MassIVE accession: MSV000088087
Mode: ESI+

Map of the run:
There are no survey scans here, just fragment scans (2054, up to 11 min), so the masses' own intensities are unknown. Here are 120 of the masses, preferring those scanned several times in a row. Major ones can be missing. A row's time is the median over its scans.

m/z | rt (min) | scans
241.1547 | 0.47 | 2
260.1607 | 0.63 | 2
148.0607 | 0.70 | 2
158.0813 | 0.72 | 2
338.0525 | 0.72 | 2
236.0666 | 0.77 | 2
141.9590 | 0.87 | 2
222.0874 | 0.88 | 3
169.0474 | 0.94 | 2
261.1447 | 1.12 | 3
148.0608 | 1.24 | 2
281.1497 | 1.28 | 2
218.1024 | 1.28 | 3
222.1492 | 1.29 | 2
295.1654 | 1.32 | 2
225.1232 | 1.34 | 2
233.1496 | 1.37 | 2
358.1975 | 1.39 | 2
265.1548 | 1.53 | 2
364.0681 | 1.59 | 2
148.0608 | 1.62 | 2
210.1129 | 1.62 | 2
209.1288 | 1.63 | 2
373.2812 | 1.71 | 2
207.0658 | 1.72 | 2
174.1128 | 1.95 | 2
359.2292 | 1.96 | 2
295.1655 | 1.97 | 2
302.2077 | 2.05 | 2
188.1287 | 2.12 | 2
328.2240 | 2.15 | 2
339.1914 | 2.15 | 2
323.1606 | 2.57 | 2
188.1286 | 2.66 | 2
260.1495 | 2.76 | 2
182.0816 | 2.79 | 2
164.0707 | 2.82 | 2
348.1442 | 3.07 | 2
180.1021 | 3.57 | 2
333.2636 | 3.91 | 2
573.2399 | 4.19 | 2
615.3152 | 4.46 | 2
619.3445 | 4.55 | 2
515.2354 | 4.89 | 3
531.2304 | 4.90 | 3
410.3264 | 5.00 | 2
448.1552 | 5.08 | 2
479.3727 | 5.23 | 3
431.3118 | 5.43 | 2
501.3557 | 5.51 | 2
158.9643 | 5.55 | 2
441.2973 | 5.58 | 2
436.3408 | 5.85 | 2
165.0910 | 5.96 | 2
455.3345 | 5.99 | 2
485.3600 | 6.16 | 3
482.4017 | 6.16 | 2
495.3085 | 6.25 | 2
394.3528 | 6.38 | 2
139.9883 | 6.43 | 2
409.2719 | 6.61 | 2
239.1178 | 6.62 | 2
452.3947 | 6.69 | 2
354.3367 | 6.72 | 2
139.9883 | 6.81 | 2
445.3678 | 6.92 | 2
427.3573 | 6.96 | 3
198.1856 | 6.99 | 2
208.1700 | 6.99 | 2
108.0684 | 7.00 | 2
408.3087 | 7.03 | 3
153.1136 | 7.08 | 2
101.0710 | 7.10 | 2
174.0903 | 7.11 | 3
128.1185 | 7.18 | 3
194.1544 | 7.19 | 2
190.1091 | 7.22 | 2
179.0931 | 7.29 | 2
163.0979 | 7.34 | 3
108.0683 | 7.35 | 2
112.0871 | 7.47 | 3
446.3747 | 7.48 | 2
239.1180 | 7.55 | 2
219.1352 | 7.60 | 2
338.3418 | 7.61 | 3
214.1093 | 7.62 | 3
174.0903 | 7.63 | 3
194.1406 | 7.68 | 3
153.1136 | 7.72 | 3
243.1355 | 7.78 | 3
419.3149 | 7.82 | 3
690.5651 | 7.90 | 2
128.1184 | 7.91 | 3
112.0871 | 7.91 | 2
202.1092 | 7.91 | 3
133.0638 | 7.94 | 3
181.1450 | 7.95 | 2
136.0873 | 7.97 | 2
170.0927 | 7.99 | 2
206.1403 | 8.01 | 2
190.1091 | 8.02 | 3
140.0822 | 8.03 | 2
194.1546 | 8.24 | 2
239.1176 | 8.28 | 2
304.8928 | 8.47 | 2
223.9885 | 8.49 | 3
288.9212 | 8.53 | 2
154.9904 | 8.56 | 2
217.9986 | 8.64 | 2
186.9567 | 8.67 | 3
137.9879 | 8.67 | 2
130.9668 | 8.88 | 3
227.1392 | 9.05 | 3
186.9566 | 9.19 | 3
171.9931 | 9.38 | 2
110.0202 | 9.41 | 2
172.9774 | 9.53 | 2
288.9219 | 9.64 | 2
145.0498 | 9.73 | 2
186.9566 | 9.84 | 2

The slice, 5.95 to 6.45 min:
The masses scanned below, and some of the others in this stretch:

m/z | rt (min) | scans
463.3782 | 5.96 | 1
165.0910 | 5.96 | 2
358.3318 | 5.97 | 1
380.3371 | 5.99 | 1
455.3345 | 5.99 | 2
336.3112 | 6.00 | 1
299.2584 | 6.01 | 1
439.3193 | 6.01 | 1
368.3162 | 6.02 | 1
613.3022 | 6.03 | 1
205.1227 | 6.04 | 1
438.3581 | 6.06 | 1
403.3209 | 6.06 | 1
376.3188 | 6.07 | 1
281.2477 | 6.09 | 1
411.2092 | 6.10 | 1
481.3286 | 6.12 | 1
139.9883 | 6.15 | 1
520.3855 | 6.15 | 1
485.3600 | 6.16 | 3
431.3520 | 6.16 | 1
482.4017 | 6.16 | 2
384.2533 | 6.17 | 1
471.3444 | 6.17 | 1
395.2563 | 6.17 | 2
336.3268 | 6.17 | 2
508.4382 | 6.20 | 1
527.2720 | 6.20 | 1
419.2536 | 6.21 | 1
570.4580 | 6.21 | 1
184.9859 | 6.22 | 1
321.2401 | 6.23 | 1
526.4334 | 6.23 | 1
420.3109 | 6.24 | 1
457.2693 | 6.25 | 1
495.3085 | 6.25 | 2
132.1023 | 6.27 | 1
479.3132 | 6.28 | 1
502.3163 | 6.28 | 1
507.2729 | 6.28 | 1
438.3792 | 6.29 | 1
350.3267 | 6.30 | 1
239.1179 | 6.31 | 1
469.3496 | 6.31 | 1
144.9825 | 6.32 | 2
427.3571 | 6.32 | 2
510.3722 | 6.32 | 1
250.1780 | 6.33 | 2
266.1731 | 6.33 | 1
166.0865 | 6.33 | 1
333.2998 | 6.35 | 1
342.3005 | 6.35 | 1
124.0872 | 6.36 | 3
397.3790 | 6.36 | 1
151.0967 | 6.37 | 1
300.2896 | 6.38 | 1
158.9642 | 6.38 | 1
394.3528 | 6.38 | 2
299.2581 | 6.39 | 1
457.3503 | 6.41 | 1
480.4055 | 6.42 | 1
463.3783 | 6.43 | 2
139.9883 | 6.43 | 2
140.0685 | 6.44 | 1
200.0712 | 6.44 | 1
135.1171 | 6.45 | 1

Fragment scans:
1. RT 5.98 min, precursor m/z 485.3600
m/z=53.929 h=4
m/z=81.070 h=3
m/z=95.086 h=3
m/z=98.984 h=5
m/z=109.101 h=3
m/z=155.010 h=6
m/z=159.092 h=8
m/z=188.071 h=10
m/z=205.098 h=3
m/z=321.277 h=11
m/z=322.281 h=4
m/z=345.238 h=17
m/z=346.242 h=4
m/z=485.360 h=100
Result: The ion is C29H50NaO4+. Another ion of the same compound would help confirm this.

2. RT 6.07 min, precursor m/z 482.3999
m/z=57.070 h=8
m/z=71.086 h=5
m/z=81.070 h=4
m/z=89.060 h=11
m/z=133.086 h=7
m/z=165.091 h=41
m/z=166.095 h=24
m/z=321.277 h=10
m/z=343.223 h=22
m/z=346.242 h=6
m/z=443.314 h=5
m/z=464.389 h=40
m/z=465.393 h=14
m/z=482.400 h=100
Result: Tentative composition C32H52NO2+. Another ion of the same compound would help confirm this. Confidence 0.64.
Assigned peaks:
- m/z 57.070 C4H9+
- m/z 71.086 C5H11+
- m/z 81.070 C6H9+
- m/z 165.091 C10H13O2+
- m/z 464.389 C32H50NO+ (H2O lost)
- m/z 482.400 C32H52NO2+ (precursor)

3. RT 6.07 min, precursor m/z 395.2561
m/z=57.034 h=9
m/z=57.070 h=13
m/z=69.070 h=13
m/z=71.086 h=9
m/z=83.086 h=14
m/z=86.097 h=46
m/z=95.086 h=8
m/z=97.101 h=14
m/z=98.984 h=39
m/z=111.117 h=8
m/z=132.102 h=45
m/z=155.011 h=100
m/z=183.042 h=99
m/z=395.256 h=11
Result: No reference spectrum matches. Formula: undetermined. Small ions: 132.102 C6H14NO2+, 111.117 C8H15+, 97.101 C7H13+, 95.086 C7H11+, 86.097 C5H12N+, 83.086 C6H11+, 71.086 C5H11+, 69.070 C5H9+, 57.070 C4H9+, 57.034 C3H5O+. Often a marker: 86.097 (leucine or isoleucine immonium); isomers are possible.

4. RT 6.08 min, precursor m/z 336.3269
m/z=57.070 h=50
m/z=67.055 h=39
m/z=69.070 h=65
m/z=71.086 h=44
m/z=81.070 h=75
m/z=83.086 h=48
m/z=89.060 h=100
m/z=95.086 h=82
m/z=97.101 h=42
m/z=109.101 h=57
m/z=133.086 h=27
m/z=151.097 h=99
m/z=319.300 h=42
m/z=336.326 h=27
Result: Tentative composition C22H42NO+. A better scan would help confirm this. Confidence 0.84.
Assigned peaks:
- m/z 57.070 C4H9+
- m/z 67.055 C5H7+
- m/z 69.070 C5H9+
- m/z 71.086 C5H11+
- m/z 81.070 C6H9+
- m/z 83.086 C6H11+
- m/z 95.086 C7H11+
- m/z 97.101 C7H13+
- m/z 109.101 C8H13+
- m/z 319.300 C22H39O+ (NH3 lost)
- m/z 336.326 C22H42NO+ (precursor)

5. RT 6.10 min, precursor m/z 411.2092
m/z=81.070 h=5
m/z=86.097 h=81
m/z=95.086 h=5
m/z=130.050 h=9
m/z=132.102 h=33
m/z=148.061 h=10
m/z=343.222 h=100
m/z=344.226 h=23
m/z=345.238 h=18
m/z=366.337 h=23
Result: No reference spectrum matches. Formula: undetermined. Small ions: 148.061 C5H10NO4+, 132.102 C6H14NO2+, 130.050 C5H8NO3+, 86.097 C5H12N+. Often a marker: 86.097 (leucine or isoleucine immonium); isomers are possible.

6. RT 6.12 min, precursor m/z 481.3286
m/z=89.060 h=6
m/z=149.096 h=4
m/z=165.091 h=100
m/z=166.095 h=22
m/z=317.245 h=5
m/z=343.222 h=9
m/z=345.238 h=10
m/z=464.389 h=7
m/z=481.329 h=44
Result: Tentative composition C29H46NaO4+. Confidence 0.66.
Assigned peaks:
- m/z 149.096 C10H13O+
- m/z 165.091 C10H13O2+
- m/z 317.245 C19H34NaO2+ (C10H12O2 lost)
- m/z 481.329 C29H46NaO4+ (precursor)

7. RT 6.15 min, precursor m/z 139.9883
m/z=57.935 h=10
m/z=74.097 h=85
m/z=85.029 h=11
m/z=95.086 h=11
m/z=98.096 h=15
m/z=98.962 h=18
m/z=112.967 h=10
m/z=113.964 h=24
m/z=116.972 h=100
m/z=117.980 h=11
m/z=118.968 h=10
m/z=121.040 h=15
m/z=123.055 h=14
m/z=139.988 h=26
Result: Reads as inorganic or metal-containing ion. A better scan would help confirm this. Confidence 0.78.

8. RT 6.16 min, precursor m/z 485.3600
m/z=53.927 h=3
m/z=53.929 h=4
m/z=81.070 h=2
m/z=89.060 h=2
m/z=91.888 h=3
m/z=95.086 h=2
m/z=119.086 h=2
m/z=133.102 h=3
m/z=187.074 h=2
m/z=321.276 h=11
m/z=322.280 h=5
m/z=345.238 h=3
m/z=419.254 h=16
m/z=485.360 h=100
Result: Tentative composition C29H50NaO4+. Another ion of the same compound would help confirm this.

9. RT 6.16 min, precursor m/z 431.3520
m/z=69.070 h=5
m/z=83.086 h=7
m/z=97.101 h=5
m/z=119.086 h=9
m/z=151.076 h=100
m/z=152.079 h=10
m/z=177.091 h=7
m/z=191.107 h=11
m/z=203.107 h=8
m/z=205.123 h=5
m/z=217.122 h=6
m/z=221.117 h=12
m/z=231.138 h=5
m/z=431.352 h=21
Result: The ion is C28H47O3+. Confidence 1.00. Class: Prenol lipids.
Assigned peaks:
- m/z 69.070 C5H9+
- m/z 83.086 C6H11+
- m/z 97.101 C7H13+
- m/z 119.086 C9H11+
- m/z 151.076 C9H11O2+
- m/z 177.091 C11H13O2+
- m/z 191.107 C12H15O2+
- m/z 203.107 C13H15O2+
- m/z 205.123 C13H17O2+
- m/z 217.122 C14H17O2+
- m/z 221.117 C13H17O3+
- m/z 231.138 C15H19O2+
- m/z 431.352 C28H47O3+ (precursor)

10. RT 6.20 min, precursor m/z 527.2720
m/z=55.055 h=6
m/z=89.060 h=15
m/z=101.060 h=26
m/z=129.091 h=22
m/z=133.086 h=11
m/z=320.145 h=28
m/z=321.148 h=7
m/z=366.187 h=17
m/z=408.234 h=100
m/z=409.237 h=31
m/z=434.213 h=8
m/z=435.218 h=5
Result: Likely formula C33H35FN2O3 ([M+H]+, ion C33H36FN2O3+). Confidence 0.93. Class: Pyrroles.
Structure candidates for C33H35FN2O3 [M+H]+, most likely first:
- CCOC(=O)CCCCn1c(-c2ccc(F)cc2)c(-c2ccccc2)c(C(=O)Nc2ccccc2)c1C(C)C (in silico), p=0.22
- none of these, p=0.78
Assigned peaks:
- m/z 55.055 C4H7+
- m/z 101.060 C5H9O2+
- m/z 129.091 C7H13O2+

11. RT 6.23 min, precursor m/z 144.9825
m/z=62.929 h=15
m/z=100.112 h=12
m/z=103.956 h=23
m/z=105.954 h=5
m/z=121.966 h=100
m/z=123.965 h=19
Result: Reads as inorganic or metal-containing ion. Confidence 0.80.

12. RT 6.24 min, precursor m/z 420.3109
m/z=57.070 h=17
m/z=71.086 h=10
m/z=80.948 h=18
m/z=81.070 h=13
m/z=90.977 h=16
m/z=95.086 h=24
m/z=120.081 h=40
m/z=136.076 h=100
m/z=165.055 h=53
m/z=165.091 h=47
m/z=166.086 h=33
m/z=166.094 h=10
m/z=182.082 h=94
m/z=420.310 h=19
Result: Tentative: Tyr-C16:0 (C25H41NO4, [M+H]+), CCCCCCCCCCCCCCCC(=O)NC(Cc1ccc(O)cc1)C(=O)O, or a close isomer. Chain, branch and double-bond positions are not determined.
Assigned peaks:
- m/z 57.070 C4H9+
- m/z 71.086 C5H11+
- m/z 81.070 C6H9+
- m/z 95.086 C7H11+
- m/z 120.081 C8H10N+
- m/z 136.076 C8H10NO+
- m/z 165.055 C9H9O3+
- m/z 165.091 C10H13O2+
- m/z 182.082 C9H12NO3+
- m/z 420.310 C25H42NO4+ (precursor)

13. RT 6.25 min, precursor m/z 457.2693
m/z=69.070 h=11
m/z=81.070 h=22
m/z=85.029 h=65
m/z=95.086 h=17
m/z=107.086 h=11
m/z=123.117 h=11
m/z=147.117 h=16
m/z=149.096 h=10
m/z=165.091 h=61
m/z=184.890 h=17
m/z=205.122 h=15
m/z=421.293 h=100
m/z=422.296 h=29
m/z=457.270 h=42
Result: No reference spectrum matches. Formula: undetermined. Mass differences fit HCl to 421.293. Small ions: 149.096 C10H13O+, 147.117 C11H15+, 123.117 C9H15+, 107.086 C8H11+, 95.086 C7H11+, 85.029 C4H5O2+, 81.070 C6H9+, 69.070 C5H9+.

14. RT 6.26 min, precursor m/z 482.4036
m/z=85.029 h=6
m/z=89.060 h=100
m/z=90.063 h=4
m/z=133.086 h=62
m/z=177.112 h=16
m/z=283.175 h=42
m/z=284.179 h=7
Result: Likely formula C25H52O7 ([M+NH4]+, ion C25H56NO7+). Confidence 0.88. Class: Organooxygen compounds.
Structure candidates for C25H52O7 [M+NH4]+, most likely first:
- CCCCCCCCCCCCCOCCOCCOCCOCCOCCOCCO, p=0.27
- CCCCCCCCCCCC(C)OCCOCCOCCOCCOCCOCCO (in silico), p=0.08
- none of these, p=0.65
Assigned peaks:
- m/z 85.029 C4H5O2+
- m/z 283.175 C12H27O7+ (C13H29N lost)

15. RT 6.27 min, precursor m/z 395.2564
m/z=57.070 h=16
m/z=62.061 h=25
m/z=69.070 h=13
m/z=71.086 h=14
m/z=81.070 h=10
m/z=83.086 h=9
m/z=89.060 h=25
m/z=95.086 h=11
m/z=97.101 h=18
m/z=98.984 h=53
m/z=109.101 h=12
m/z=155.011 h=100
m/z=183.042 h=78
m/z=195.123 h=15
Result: A weak lead: LPA O-16:1, C19H39O6P, [M+H]+. Confidence 0.55.
Assigned peaks:
- m/z 57.070 C4H9+
- m/z 69.070 C5H9+
- m/z 71.086 C5H11+
- m/z 81.070 C6H9+
- m/z 83.086 C6H11+
- m/z 89.060 C4H9O2+
- m/z 95.086 C7H11+
- m/z 97.101 C7H13+
- m/z 98.984 H4O4P+
- m/z 109.101 C8H13+
- m/z 155.011 C3H8O5P+
- m/z 183.042 C5H12O5P+

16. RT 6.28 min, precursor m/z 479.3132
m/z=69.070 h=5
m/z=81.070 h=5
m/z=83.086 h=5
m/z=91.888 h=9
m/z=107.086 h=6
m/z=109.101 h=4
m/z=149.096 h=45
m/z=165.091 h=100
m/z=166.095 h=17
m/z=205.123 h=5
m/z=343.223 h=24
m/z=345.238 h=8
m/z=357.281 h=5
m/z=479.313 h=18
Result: Tentative composition C29H44NaO4+. Another ion of the same compound would help confirm this. Confidence 0.51.
Assigned peaks:
- m/z 69.070 C5H9+
- m/z 81.070 C6H9+
- m/z 83.086 C6H11+
- m/z 107.086 C8H11+
- m/z 109.101 C8H13+
- m/z 149.096 C10H13O+
- m/z 165.091 C10H13O2+
- m/z 205.123 C13H17O2+
- m/z 357.281 C24H37O2+ (C5H7NaO2 lost)
- m/z 479.313 C29H44NaO4+ (precursor)

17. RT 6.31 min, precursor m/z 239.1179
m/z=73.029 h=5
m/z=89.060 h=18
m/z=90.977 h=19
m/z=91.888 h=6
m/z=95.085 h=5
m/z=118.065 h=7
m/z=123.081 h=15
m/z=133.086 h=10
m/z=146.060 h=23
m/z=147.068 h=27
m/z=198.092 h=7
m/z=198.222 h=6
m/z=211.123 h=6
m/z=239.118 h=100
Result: Tentative composition C15H15N2O+. The call may need more than this one scan. Confidence 0.84.
Assigned peaks:
- m/z 95.085 C7H11+ (C8H4N2O lost)
- m/z 118.065 C8H8N+ (C7H7NO lost)
- m/z 123.081 C8H11O+ (C7H4N2 lost)
- m/z 146.060 C9H8NO+ (C6H7N lost)
- m/z 147.068 C9H9NO+•
- m/z 198.092 C13H12NO+ (C2H3N lost)
- m/z 211.123 C14H15N2+ (CO lost)
- m/z 239.118 C15H15N2O+ (precursor)

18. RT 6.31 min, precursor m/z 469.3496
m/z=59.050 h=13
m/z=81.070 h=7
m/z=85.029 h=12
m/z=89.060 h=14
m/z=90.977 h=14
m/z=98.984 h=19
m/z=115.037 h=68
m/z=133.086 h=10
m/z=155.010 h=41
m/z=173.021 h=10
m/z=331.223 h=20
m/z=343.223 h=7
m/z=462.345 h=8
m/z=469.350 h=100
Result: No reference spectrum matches. Formula: undetermined. Small ions: 133.086 C6H13O3+, 89.060 C4H9O2+, 85.029 C4H5O2+, 81.070 C6H9+, 59.050 C3H7O+. Often a marker: 89.060 (polyethylene glycol unit); isomers are possible.

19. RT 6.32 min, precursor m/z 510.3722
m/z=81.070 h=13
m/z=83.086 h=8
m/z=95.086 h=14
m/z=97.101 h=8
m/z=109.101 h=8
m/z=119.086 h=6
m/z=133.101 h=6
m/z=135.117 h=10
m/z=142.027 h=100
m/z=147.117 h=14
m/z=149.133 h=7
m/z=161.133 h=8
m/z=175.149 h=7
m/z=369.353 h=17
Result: C29H52NO4P, [M+H]+: C1=C2CC(OP(=O)(O)OCCN)CCC2(C)C2CCC3(C)C(C(C)CCCC(C)C)CCC3C2C1 or an isomer (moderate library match).
Assigned peaks:
- m/z 81.070 C6H9+
- m/z 83.086 C6H11+
- m/z 95.086 C7H11+
- m/z 97.101 C7H13+
- m/z 109.101 C8H13+
- m/z 119.086 C9H11+
- m/z 133.101 C10H13+
- m/z 135.117 C10H15+
- m/z 142.027 C2H9NO4P+
- m/z 147.117 C11H15+
- m/z 149.133 C11H17+
- m/z 161.133 C12H17+
- m/z 175.149 C13H19+
- m/z 369.353 C27H45+ (C2H8NO4P lost)

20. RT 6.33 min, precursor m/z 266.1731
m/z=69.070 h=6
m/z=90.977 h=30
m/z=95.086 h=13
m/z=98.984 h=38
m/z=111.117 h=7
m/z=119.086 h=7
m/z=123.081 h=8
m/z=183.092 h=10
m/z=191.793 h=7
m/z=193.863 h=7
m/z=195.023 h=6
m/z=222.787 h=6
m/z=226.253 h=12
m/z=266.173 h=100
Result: The ion is C13H25NNaO3+. Another ion of the same compound would help confirm this.

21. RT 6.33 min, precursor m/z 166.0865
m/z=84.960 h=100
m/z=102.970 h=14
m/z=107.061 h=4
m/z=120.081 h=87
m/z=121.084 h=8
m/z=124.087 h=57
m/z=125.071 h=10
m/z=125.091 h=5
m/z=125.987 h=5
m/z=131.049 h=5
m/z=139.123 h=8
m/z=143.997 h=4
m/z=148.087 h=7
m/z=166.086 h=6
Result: Likely Phenylalanine, NC(Cc1ccccc1)C(=O)O (C9H11NO2, [M+H]+).

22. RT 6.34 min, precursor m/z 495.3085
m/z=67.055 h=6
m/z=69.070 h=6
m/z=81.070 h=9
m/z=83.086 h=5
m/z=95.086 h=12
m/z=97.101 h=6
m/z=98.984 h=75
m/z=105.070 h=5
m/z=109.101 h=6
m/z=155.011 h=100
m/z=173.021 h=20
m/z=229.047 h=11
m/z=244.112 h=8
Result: Likely formula C24H47O8P ([M+H]+, ion C24H48O8P+). Confidence 0.99. Class: Glycerophospholipids.
Assigned peaks:
- m/z 67.055 C5H7+
- m/z 69.070 C5H9+
- m/z 81.070 C6H9+
- m/z 83.086 C6H11+
- m/z 95.086 C7H11+
- m/z 97.101 C7H13+
- m/z 98.984 H4O4P+
- m/z 105.070 C8H9+
- m/z 109.101 C8H13+
- m/z 155.011 C3H8O5P+
- m/z 173.021 C3H10O6P+
- m/z 229.047 C6H14O7P+

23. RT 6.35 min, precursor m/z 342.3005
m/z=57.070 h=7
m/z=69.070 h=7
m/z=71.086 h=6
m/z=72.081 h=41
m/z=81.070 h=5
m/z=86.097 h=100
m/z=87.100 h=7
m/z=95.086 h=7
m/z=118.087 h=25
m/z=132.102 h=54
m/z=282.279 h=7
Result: C20H39NO3, [M+H]+: Leu-C14:0 or an isomer (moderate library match). CCCCCCCCCCCCCC(=O)NC(CC(C)C)C(=O)O Chain isomers are possible.
Assigned peaks:
- m/z 57.070 C4H9+
- m/z 69.070 C5H9+
- m/z 71.086 C5H11+
- m/z 81.070 C6H9+
- m/z 86.097 C5H12N+
- m/z 95.086 C7H11+
- m/z 132.102 C6H14NO2+

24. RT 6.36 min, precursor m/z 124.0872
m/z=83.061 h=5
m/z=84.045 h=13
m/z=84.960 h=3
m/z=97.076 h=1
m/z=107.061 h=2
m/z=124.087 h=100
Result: Tentative composition C6H10N3+.

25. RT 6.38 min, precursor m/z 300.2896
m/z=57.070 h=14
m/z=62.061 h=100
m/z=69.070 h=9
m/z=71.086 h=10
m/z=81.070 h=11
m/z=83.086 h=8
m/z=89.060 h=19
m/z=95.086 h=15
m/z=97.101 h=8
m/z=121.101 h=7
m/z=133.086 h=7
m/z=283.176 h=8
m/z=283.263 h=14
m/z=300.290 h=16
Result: Level 3: NAE 16:0 | C18H37NO2 | [M+H]+.
Assigned peaks:
- m/z 57.070 C4H9+
- m/z 62.061 C2H8NO+
- m/z 69.070 C5H9+
- m/z 71.086 C5H11+
- m/z 81.070 C6H9+
- m/z 83.086 C6H11+
- m/z 95.086 C7H11+
- m/z 97.101 C7H13+
- m/z 121.101 C9H13+
- m/z 283.263 C18H35O2+ (NH3 lost)
- m/z 300.290 C18H38NO2+ (precursor)

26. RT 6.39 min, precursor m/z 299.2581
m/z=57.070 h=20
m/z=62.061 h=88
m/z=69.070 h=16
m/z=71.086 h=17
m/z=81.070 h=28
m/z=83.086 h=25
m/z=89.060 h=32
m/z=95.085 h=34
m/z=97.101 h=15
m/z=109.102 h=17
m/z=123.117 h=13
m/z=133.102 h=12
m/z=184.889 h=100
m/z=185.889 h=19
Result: The ion is C18H35O3+. Confidence 1.00.
Structure candidates for C18H34O3 [M+H]+, most likely first:
- 10-Oxooctadecanoic acid, CCCCCCCCC(=O)CCCCCCCCC(=O)O, p=0.12
- FA 18:1+1O, CCCCCCCCC1OC1CCCCCCCC(=O)O, p=0.07
- none of these, p=0.81
Assigned peaks:
- m/z 57.070 C4H9+
- m/z 69.070 C5H9+
- m/z 71.086 C5H11+
- m/z 81.070 C6H9+
- m/z 83.086 C6H11+
- m/z 95.085 C7H11+
- m/z 97.101 C7H13+
- m/z 109.102 C8H13+ (C10H22O3 lost)
- m/z 123.117 C9H15+ (C9H20O3 lost)
- m/z 133.102 C10H13+

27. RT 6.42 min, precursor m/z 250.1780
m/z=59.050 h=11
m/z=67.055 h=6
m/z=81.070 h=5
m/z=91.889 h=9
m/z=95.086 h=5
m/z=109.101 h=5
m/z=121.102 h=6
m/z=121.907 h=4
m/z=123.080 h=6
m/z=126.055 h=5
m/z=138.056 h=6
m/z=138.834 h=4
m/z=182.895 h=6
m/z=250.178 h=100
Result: The ion is C13H25NNaO2+. Another ion of the same compound would help confirm this.

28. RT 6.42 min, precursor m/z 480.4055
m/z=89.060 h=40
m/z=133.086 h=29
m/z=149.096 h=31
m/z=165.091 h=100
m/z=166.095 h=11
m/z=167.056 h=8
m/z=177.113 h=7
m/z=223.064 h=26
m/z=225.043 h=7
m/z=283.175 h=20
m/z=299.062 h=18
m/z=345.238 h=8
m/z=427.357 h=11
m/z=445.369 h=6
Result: Likely formula C29H50O4 ([M+NH4]+, ion C29H54NO4+). Confidence 0.95. Class: Prenol lipids.
Structure candidates for C29H50O4 [M+NH4]+, most likely first:
- Cc1c(C)c2c(c(C)c1O)CC(O)C(C)(CCCC(C)CCCC(C)CCCC(C)CO)O2 (in silico), p=0.07
- Cc1c(C)c2c(c(C)c1O)CCC(C)(CCCC(C)CC(O)CC(C)CCCC(C)(C)O)O2, p=0.05
- Cc1c(C)c2c(c(C)c1O)CC(OO)C(C)(CCCC(C)CCCC(C)CCCC(C)C)O2, p=0.04
- Cc1c(C)c2c(c(C)c1O)CCC(C)(CCCC(C)CCCC(C)(O)CCCC(C)(C)O)O2, p=0.04
- none of these, p=0.80
Assigned peaks:
- m/z 149.096 C10H13O+
- m/z 165.091 C10H13O2+
- m/z 427.357 C29H47O2+ (2 H2O + NH3 lost)
- m/z 445.369 C29H49O3+ (H2O + NH3 lost)

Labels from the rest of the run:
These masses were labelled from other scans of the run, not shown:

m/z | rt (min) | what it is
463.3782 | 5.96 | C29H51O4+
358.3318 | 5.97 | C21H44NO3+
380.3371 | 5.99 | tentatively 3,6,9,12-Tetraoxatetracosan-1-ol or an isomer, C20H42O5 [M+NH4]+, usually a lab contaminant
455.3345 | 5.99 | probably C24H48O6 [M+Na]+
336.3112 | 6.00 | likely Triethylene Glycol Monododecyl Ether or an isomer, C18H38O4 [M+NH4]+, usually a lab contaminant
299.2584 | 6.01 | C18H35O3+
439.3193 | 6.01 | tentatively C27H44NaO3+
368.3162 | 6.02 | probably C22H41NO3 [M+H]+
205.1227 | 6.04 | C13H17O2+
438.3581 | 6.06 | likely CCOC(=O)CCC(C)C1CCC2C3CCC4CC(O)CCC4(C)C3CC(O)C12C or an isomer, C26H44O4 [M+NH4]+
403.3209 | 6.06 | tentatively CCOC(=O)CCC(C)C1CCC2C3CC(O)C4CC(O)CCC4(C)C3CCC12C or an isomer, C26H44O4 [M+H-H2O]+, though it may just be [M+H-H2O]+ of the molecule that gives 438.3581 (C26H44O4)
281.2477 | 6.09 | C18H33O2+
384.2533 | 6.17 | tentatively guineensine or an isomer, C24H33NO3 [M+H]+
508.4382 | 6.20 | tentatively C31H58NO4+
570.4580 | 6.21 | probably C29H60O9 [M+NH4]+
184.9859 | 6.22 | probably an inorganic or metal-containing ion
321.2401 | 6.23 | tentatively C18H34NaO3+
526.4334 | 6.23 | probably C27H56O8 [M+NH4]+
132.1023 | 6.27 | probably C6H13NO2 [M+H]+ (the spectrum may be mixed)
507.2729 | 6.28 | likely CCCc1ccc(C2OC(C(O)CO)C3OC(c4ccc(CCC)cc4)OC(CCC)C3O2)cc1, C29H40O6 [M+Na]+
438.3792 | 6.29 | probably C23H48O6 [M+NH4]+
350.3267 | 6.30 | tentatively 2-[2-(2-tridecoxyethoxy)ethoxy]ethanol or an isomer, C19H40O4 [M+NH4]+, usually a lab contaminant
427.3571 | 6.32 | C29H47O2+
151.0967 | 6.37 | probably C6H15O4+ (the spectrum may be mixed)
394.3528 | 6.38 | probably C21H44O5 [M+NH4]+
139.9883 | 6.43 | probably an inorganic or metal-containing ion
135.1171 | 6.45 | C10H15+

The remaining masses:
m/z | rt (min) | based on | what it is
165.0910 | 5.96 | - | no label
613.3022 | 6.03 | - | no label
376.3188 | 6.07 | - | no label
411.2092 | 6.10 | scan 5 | no label
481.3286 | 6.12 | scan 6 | tentatively C29H46NaO4+
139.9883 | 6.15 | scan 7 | probably an inorganic or metal-containing ion
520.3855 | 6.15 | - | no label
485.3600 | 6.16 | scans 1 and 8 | probably C29H50NaO4+
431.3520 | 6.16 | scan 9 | C28H47O3+
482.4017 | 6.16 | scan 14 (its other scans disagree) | probably C25H52O7 [M+NH4]+
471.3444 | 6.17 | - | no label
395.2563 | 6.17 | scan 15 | tentatively LPA O-16:1, C19H39O6P [M+H]+
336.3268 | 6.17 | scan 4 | tentatively C22H42NO+
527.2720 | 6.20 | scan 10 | probably C33H35FN2O3 [M+H]+
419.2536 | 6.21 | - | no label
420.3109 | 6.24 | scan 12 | tentatively Tyr-C16:0 or an isomer, C25H41NO4 [M+H]+
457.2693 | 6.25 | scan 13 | no label
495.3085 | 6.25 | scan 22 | probably C24H47O8P [M+H]+
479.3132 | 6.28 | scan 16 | tentatively C29H44NaO4+
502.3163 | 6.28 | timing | probably [M+NH4]+ of the molecule that gives 507.2729 (C29H40O6)
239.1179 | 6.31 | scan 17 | tentatively C15H15N2O+
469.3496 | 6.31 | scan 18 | no label
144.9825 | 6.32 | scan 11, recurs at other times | probably an inorganic or metal-containing ion (perhaps background, or a peak's tail)
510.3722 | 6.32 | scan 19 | tentatively CC(C)CCCC(C)C1CCC2C3CC=C4CC(OP(=O)(O)OCCN)CCC4(C)C3CCC12C or an isomer, C29H52NO4P [M+H]+
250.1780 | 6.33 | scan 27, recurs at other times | probably C13H25NNaO2+ (perhaps background, or a peak's tail)
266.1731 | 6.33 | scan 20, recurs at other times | probably C13H25NNaO3+ (perhaps background, or a peak's tail)
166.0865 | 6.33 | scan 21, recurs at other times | likely Phenylalanine, C9H11NO2 [M+H]+ (perhaps background, or a peak's tail)
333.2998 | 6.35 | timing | probably [M+H]+ of the molecule that gives 350.3267 (tentatively 2-[2-(2-tridecoxyethoxy)ethoxy]ethanol or an isomer), usually a lab contaminant
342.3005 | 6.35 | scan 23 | tentatively Leu-C14:0 or an isomer, C20H39NO3 [M+H]+
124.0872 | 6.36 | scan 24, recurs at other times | tentatively C6H10N3+ (perhaps background, or a peak's tail)
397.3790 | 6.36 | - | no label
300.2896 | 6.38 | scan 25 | NAE 16:0, C18H37NO2 [M+H]+
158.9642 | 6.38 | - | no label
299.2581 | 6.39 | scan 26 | C18H35O3+
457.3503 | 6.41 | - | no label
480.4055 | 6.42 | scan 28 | probably C29H50O4 [M+NH4]+
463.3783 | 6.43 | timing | probably [M+H]+ of the molecule that gives 480.4055 (C29H50O4)
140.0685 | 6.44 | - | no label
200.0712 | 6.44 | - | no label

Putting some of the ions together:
- At 6.28 min, 2 masses probably come from one molecule, likely CCCc1ccc(C2OC(C(O)CO)C3OC(c4ccc(CCC)cc4)OC(CCC)C3O2)cc1 (C29H40O6): 507.2729 [M+Na]+ and 502.3163 [M+NH4]+.
- At 6.30 min, 2 masses probably come from one molecule, tentatively 2-[2-(2-tridecoxyethoxy)ethoxy]ethanol or an isomer (C19H40O4), usually a lab contaminant: 350.3267 [M+NH4]+ and 333.2998 [M+H]+.
- At 6.42 min, 2 masses probably come from one molecule, C29H50O4: 480.4055 [M+NH4]+ and 463.3783 [M+H]+.